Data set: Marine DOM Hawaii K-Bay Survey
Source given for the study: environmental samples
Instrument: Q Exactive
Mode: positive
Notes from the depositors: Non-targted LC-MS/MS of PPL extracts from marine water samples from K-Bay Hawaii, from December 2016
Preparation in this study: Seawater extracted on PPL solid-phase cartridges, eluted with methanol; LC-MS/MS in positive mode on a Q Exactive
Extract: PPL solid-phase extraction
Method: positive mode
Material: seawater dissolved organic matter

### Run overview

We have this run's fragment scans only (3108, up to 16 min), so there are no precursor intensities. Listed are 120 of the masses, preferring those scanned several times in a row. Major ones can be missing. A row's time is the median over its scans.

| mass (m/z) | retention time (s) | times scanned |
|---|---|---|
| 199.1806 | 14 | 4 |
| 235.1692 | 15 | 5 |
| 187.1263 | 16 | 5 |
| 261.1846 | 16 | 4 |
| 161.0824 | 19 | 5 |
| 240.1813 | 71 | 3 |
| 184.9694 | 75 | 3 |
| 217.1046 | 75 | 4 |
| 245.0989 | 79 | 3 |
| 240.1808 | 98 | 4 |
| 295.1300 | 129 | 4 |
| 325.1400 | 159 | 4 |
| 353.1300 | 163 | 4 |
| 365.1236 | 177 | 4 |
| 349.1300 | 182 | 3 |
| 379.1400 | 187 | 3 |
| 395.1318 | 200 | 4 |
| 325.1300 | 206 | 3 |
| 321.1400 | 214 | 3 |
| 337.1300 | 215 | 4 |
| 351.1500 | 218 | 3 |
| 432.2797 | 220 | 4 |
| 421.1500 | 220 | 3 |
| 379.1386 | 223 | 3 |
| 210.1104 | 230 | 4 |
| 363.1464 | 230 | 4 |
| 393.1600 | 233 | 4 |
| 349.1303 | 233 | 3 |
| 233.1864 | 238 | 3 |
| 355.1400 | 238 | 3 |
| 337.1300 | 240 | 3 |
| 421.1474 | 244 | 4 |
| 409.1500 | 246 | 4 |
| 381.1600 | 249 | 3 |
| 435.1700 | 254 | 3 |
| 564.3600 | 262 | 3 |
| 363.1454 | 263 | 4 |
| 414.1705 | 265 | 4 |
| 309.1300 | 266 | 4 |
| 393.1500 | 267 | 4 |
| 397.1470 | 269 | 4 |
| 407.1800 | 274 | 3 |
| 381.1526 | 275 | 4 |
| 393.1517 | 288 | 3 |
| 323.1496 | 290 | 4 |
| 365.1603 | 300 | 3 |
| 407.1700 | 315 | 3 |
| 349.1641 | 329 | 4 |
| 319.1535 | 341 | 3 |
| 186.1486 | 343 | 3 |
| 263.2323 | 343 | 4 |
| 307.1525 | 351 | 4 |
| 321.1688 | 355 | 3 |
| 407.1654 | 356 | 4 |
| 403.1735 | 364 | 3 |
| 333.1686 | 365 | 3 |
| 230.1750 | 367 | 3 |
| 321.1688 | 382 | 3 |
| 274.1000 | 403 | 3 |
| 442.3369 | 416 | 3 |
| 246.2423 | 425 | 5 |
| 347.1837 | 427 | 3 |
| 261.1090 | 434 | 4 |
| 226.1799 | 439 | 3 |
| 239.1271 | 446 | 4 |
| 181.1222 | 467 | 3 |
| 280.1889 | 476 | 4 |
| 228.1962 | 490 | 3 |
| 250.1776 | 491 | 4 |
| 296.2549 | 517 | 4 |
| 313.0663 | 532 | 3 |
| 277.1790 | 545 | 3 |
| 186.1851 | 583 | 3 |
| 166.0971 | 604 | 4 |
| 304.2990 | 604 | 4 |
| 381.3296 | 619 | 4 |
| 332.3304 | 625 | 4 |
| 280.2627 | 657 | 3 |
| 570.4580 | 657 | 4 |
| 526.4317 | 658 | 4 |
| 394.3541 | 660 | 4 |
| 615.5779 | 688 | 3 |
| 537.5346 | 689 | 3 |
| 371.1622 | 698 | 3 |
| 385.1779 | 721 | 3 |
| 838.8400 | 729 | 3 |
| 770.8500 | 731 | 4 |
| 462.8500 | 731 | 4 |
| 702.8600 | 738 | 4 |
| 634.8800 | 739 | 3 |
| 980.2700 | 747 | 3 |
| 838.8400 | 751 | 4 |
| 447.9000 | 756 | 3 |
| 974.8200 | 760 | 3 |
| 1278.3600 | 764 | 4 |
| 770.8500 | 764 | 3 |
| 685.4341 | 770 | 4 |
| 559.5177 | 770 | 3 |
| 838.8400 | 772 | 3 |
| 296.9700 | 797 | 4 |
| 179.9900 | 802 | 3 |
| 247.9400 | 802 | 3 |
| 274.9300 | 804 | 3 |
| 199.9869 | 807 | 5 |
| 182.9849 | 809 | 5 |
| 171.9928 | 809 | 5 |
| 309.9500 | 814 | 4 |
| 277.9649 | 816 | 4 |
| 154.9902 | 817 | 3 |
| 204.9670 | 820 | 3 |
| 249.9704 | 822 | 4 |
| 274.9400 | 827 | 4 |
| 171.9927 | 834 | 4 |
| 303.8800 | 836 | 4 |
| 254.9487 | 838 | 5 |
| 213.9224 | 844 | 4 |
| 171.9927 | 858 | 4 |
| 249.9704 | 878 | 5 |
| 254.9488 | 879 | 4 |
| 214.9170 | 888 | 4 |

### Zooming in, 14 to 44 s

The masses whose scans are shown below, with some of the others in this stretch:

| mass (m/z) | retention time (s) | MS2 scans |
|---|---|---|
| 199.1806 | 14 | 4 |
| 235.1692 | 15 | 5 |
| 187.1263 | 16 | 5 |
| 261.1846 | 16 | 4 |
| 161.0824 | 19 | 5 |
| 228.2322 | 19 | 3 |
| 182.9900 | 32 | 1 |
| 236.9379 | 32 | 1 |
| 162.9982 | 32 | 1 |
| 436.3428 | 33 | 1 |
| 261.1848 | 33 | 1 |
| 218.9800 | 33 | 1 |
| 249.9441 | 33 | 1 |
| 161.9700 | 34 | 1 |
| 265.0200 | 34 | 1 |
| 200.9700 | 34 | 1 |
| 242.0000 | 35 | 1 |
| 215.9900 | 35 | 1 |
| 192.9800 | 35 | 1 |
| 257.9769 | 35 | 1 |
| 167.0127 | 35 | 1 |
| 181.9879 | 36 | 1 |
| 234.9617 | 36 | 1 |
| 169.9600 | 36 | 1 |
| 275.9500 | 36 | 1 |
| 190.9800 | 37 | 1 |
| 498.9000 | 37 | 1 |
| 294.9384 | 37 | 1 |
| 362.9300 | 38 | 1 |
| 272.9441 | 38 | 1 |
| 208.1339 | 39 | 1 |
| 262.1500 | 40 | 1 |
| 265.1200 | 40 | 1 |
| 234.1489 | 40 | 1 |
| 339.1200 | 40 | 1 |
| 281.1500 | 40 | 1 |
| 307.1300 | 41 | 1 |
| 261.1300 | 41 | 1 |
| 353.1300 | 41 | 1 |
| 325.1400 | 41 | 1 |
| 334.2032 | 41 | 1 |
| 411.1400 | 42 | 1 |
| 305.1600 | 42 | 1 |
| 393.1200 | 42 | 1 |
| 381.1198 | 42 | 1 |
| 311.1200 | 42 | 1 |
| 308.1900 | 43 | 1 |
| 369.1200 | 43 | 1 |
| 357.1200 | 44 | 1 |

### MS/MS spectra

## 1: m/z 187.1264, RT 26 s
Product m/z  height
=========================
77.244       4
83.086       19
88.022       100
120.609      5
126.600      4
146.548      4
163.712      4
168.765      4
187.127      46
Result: Likely 3-cyclohexyl-1,1-dimethylthiourea, CN(C)C(=S)NC1CCCCC1 (C9H18N2S, [M+H]+). Estimated probability 0.77.
Candidates for C9H18N2S [M+H]+, with the chance of each:
  0.77 3-cyclohexyl-1,1-dimethylthiourea, CN(C)C(=S)NC1CCCCC1
  0.23 other
Fragment ions:
  83.086 = C6H11+ from *C1CCCCC1
  88.022 = C3H6NS+ (loss of C6H13N)
  187.127 = precursor

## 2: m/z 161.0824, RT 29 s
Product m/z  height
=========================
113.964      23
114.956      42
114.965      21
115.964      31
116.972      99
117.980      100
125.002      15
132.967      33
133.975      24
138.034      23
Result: Reads as inorganic or metal-containing ion. Estimated probability 0.80.

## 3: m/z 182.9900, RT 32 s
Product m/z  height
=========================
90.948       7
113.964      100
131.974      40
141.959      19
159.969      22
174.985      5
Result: Reads as inorganic or metal-containing ion. Estimated probability 0.80.

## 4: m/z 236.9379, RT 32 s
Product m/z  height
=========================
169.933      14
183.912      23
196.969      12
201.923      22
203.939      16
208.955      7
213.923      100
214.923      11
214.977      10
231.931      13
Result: Reads as inorganic or metal-containing ion. Estimated probability 0.80.

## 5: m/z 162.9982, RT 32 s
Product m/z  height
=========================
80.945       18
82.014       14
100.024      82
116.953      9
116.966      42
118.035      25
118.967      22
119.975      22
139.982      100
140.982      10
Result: Reads as inorganic or metal-containing ion. Estimated probability 0.80.

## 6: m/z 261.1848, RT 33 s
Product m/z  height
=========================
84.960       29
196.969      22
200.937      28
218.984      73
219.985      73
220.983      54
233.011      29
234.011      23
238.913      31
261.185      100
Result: Ion formula probably C17H25O2+. A better scan would help confirm this. Some main peaks are unassigned, so the spectrum may be mixed.

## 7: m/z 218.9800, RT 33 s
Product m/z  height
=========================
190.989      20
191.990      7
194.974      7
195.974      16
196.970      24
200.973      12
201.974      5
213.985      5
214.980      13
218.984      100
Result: Reads as inorganic or metal-containing ion. Estimated probability 0.80.

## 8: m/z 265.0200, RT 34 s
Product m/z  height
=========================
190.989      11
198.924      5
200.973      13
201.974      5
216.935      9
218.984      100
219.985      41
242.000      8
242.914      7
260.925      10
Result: Reads as inorganic or metal-containing ion. Estimated probability 0.80.

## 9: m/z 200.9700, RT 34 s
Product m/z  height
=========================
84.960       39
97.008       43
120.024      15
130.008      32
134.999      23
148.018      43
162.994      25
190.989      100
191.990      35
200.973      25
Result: Likely calcium adduct ion: CaC6H4NO3Na+. Estimated probability 0.53.

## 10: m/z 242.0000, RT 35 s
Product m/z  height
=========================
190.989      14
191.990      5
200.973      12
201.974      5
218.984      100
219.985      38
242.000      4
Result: Reads as inorganic or metal-containing ion. Estimated probability 0.80.

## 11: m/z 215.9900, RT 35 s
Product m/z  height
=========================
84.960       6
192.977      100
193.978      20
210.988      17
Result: Reads as inorganic or metal-containing ion. Estimated probability 0.80.

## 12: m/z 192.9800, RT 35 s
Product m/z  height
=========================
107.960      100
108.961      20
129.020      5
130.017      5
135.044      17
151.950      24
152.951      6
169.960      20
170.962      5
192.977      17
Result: Reads as inorganic or metal-containing ion. Estimated probability 0.80.

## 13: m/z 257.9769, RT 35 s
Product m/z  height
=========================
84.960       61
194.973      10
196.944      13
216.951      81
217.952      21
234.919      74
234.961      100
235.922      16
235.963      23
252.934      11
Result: Reads as inorganic or metal-containing ion. Estimated probability 0.80.

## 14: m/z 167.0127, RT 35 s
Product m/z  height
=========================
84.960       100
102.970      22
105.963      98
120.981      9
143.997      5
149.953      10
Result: Reads as inorganic or metal-containing ion. Estimated probability 0.80.

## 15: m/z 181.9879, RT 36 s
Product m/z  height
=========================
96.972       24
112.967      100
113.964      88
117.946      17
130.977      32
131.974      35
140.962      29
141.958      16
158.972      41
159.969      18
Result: Reads as inorganic or metal-containing ion. Estimated probability 0.80.

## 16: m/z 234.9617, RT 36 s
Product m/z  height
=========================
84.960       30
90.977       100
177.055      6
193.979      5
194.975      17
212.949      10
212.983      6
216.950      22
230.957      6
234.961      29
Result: Reads as inorganic or metal-containing ion. Estimated probability 0.80.

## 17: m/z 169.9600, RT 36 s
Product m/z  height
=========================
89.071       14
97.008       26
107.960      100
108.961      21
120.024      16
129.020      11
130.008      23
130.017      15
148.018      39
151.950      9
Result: Unassigned.

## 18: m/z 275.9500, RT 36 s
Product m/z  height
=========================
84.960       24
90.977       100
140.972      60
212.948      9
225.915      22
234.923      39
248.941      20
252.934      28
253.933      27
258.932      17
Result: Reads as inorganic or metal-containing ion. Estimated probability 0.80.

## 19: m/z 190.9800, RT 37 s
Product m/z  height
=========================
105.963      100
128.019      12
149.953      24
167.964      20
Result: Reads as inorganic or metal-containing ion. Estimated probability 0.80.

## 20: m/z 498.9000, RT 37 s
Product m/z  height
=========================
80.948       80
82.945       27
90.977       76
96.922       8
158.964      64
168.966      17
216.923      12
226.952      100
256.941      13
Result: Reads as salt cluster ion. Estimated probability 0.80.

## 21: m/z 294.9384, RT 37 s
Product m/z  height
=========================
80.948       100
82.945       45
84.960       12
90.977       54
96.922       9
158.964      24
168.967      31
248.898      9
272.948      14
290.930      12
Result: Reads as salt cluster ion. Estimated probability 0.80.

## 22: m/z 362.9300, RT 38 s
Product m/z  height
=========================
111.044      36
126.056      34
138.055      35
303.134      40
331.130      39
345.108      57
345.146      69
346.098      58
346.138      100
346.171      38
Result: Reads as salt cluster ion. A better scan would help confirm this. Estimated probability 0.95.

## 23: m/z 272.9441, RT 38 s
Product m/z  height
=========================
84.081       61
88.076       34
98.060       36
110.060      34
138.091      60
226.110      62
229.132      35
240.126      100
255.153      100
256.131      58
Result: Reads as inorganic or metal-containing ion. A better scan would help confirm this. Estimated probability 0.78.

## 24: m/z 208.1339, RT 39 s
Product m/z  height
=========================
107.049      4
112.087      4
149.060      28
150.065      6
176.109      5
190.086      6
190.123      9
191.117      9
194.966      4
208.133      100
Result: Ion formula probably C12H18NO2+. Estimated probability 0.64.
Fragment ions:
  107.049 = C7H7O+ (loss of C5H11NO)
  149.060 = C9H9O2+ (loss of C3H9N)
  190.123 = C12H16NO+ (loss of H2O)
  208.133 = precursor

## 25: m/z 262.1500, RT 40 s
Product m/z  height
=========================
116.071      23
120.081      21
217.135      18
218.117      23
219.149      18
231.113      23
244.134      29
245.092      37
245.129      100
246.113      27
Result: Not annotated.

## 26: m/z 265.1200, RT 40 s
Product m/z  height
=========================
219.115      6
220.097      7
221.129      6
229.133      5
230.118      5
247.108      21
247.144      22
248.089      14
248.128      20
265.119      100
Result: Likely calcium adduct ion: CaC10H22N2O2Na+. Estimated probability 0.61.

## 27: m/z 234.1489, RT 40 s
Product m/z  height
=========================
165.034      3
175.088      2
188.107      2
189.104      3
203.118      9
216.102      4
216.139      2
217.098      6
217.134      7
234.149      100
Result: Ion formula probably C14H20NO2+.

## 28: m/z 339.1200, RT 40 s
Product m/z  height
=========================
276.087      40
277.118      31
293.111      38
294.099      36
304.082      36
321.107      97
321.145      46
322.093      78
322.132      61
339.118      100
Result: C15H19N2O7+; most likely C15H18N2O7 as [M+H]+. No structure assigned. Estimated probability 0.84.
Fragment ions:
  276.087 = C14H14NO5+ (loss of CH5NO2)
  277.118 = C14H17N2O4+ (loss of CH2O3)
  294.099 = C14H16NO6+ (loss of CH3NO)
  304.082 = C15H14NO6+ (loss of H2O + NH3)
  321.107 = C15H17N2O6+ (loss of H2O)
  322.093 = C15H16NO7+ (loss of NH3)
  339.118 = precursor

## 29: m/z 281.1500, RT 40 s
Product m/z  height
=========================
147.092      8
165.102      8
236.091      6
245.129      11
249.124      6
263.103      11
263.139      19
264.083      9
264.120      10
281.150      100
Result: Ion formula probably C14H21N2O4+. A better scan would help confirm this. Estimated probability 0.86.
Fragment ions:
  147.092 = C9H11N2+ (loss of C5H10O4)
  165.102 = C9H13N2O+ (loss of C5H8O3)
  236.091 = C12H14NO4+ (loss of C2H7N)
  245.129 = C14H17N2O2+ (loss of 2 H2O)
  249.124 = C13H17N2O3+ (loss of CH4O)
  263.139 = C14H19N2O3+ (loss of H2O)
  281.150 = precursor

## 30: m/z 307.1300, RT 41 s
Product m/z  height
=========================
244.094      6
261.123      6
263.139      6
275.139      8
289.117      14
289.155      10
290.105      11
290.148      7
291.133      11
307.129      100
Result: Ion formula probably C15H19N2O5+. Another ion of the same compound would help confirm this. Estimated probability 0.51.
Fragment ions:
  261.123 = C14H17N2O3+ (loss of CH2O2)
  263.139 = C14H19N2O3+ (loss of CO2)
  289.117 = C15H17N2O4+ (loss of H2O)
  307.129 = precursor

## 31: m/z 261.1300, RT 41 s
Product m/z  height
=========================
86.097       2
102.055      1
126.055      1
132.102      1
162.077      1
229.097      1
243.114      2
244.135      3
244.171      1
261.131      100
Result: No annotation.

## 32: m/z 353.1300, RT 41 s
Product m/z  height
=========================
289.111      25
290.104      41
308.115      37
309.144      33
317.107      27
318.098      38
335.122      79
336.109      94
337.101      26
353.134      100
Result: Not annotated.

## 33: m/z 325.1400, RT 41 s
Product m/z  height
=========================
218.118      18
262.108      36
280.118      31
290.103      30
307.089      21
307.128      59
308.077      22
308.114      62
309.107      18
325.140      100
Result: C15H21N2O6+; most likely C15H20N2O6 as [M+H]+. No structure assigned. Estimated probability 0.80.
Fragment ions:
  218.118 = C13H16NO2+ (loss of C2H5NO4)
  262.108 = C14H16NO4+ (loss of CH5NO2)
  280.118 = C14H18NO5+ (loss of CH3NO)
  290.103 = C15H16NO5+ (loss of H2O + NH3)
  307.128 = C15H19N2O5+ (loss of H2O)
  308.114 = C15H18NO6+ (loss of NH3)
  309.107 = C14H17N2O6+ (loss of CH4)
  325.140 = precursor

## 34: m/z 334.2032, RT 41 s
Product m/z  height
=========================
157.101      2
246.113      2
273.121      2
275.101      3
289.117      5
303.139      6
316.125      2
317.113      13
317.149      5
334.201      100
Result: By mass alone: 157.101 C12H13+.

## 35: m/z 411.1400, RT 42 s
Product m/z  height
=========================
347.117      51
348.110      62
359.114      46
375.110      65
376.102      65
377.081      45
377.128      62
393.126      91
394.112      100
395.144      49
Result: Neutral losses: H2O + NH3 to 376.102.

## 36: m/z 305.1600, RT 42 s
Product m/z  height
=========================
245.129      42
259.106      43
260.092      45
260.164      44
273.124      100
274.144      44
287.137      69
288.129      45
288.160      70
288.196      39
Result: No annotation.

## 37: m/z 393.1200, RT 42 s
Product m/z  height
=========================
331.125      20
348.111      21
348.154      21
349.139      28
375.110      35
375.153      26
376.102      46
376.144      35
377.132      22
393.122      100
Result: Neutral losses: H2O to 375.110.

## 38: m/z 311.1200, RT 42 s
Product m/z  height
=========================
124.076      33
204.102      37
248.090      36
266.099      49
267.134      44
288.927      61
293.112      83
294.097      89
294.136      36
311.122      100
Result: Neutral losses: CH3NO to 266.099.

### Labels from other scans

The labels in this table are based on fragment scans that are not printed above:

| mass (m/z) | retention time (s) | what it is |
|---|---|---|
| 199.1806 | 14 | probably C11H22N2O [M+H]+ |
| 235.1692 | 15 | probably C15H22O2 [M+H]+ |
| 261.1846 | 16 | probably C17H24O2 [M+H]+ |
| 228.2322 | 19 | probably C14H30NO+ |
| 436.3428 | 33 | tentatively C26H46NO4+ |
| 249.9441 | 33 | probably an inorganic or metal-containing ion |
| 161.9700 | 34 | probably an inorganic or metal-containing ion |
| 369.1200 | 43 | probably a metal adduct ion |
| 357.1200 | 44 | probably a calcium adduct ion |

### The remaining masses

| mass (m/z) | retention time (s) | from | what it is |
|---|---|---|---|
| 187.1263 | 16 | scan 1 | likely 3-cyclohexyl-1,1-dimethylthiourea, C9H18N2S [M+H]+ |
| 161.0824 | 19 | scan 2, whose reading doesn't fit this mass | unassigned |
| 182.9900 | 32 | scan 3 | probably an inorganic or metal-containing ion |
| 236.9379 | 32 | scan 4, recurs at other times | probably an inorganic or metal-containing ion (perhaps background, or a peak's tail) |
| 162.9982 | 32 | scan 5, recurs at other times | probably an inorganic or metal-containing ion (perhaps background, or a peak's tail) |
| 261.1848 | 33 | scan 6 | tentatively C17H25O2+ (the spectrum may be mixed) |
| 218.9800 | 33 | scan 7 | probably an inorganic or metal-containing ion |
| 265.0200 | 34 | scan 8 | probably an inorganic or metal-containing ion |
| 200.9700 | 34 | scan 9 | probably a calcium adduct ion |
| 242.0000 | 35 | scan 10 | probably an inorganic or metal-containing ion |
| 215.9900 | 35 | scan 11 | probably an inorganic or metal-containing ion |
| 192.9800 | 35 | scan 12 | probably an inorganic or metal-containing ion |
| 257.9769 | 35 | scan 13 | probably an inorganic or metal-containing ion |
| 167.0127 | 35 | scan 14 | probably an inorganic or metal-containing ion |
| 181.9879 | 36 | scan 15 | probably an inorganic or metal-containing ion |
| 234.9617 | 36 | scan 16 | probably an inorganic or metal-containing ion |
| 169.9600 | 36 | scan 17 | unassigned |
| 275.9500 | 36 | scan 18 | probably an inorganic or metal-containing ion |
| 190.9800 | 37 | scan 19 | probably an inorganic or metal-containing ion |
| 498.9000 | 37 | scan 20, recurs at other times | probably a salt cluster ion (perhaps background, or a peak's tail) |
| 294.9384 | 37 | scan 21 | probably a salt cluster ion |
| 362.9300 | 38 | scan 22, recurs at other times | probably a salt cluster ion (perhaps background, or a peak's tail) |
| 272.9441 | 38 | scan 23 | probably an inorganic or metal-containing ion |
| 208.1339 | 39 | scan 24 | tentatively C12H18NO2+ |
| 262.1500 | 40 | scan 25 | unassigned |
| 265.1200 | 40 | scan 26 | probably a calcium adduct ion |
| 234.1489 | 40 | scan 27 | tentatively C14H20NO2+ |
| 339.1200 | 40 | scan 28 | probably C15H18N2O7 [M+H]+ |
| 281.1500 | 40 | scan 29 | tentatively C14H21N2O4+ |
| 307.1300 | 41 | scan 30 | tentatively C15H19N2O5+ |
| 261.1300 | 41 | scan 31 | unassigned |
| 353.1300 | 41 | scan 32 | unassigned |
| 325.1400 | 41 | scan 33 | probably C15H20N2O6 [M+H]+ |
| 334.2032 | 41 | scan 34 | unassigned |
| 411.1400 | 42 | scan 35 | unassigned |
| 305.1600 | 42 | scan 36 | unassigned |
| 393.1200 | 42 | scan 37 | unassigned |
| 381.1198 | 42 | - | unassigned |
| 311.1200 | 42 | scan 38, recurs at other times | unassigned (perhaps background, or a peak's tail) |
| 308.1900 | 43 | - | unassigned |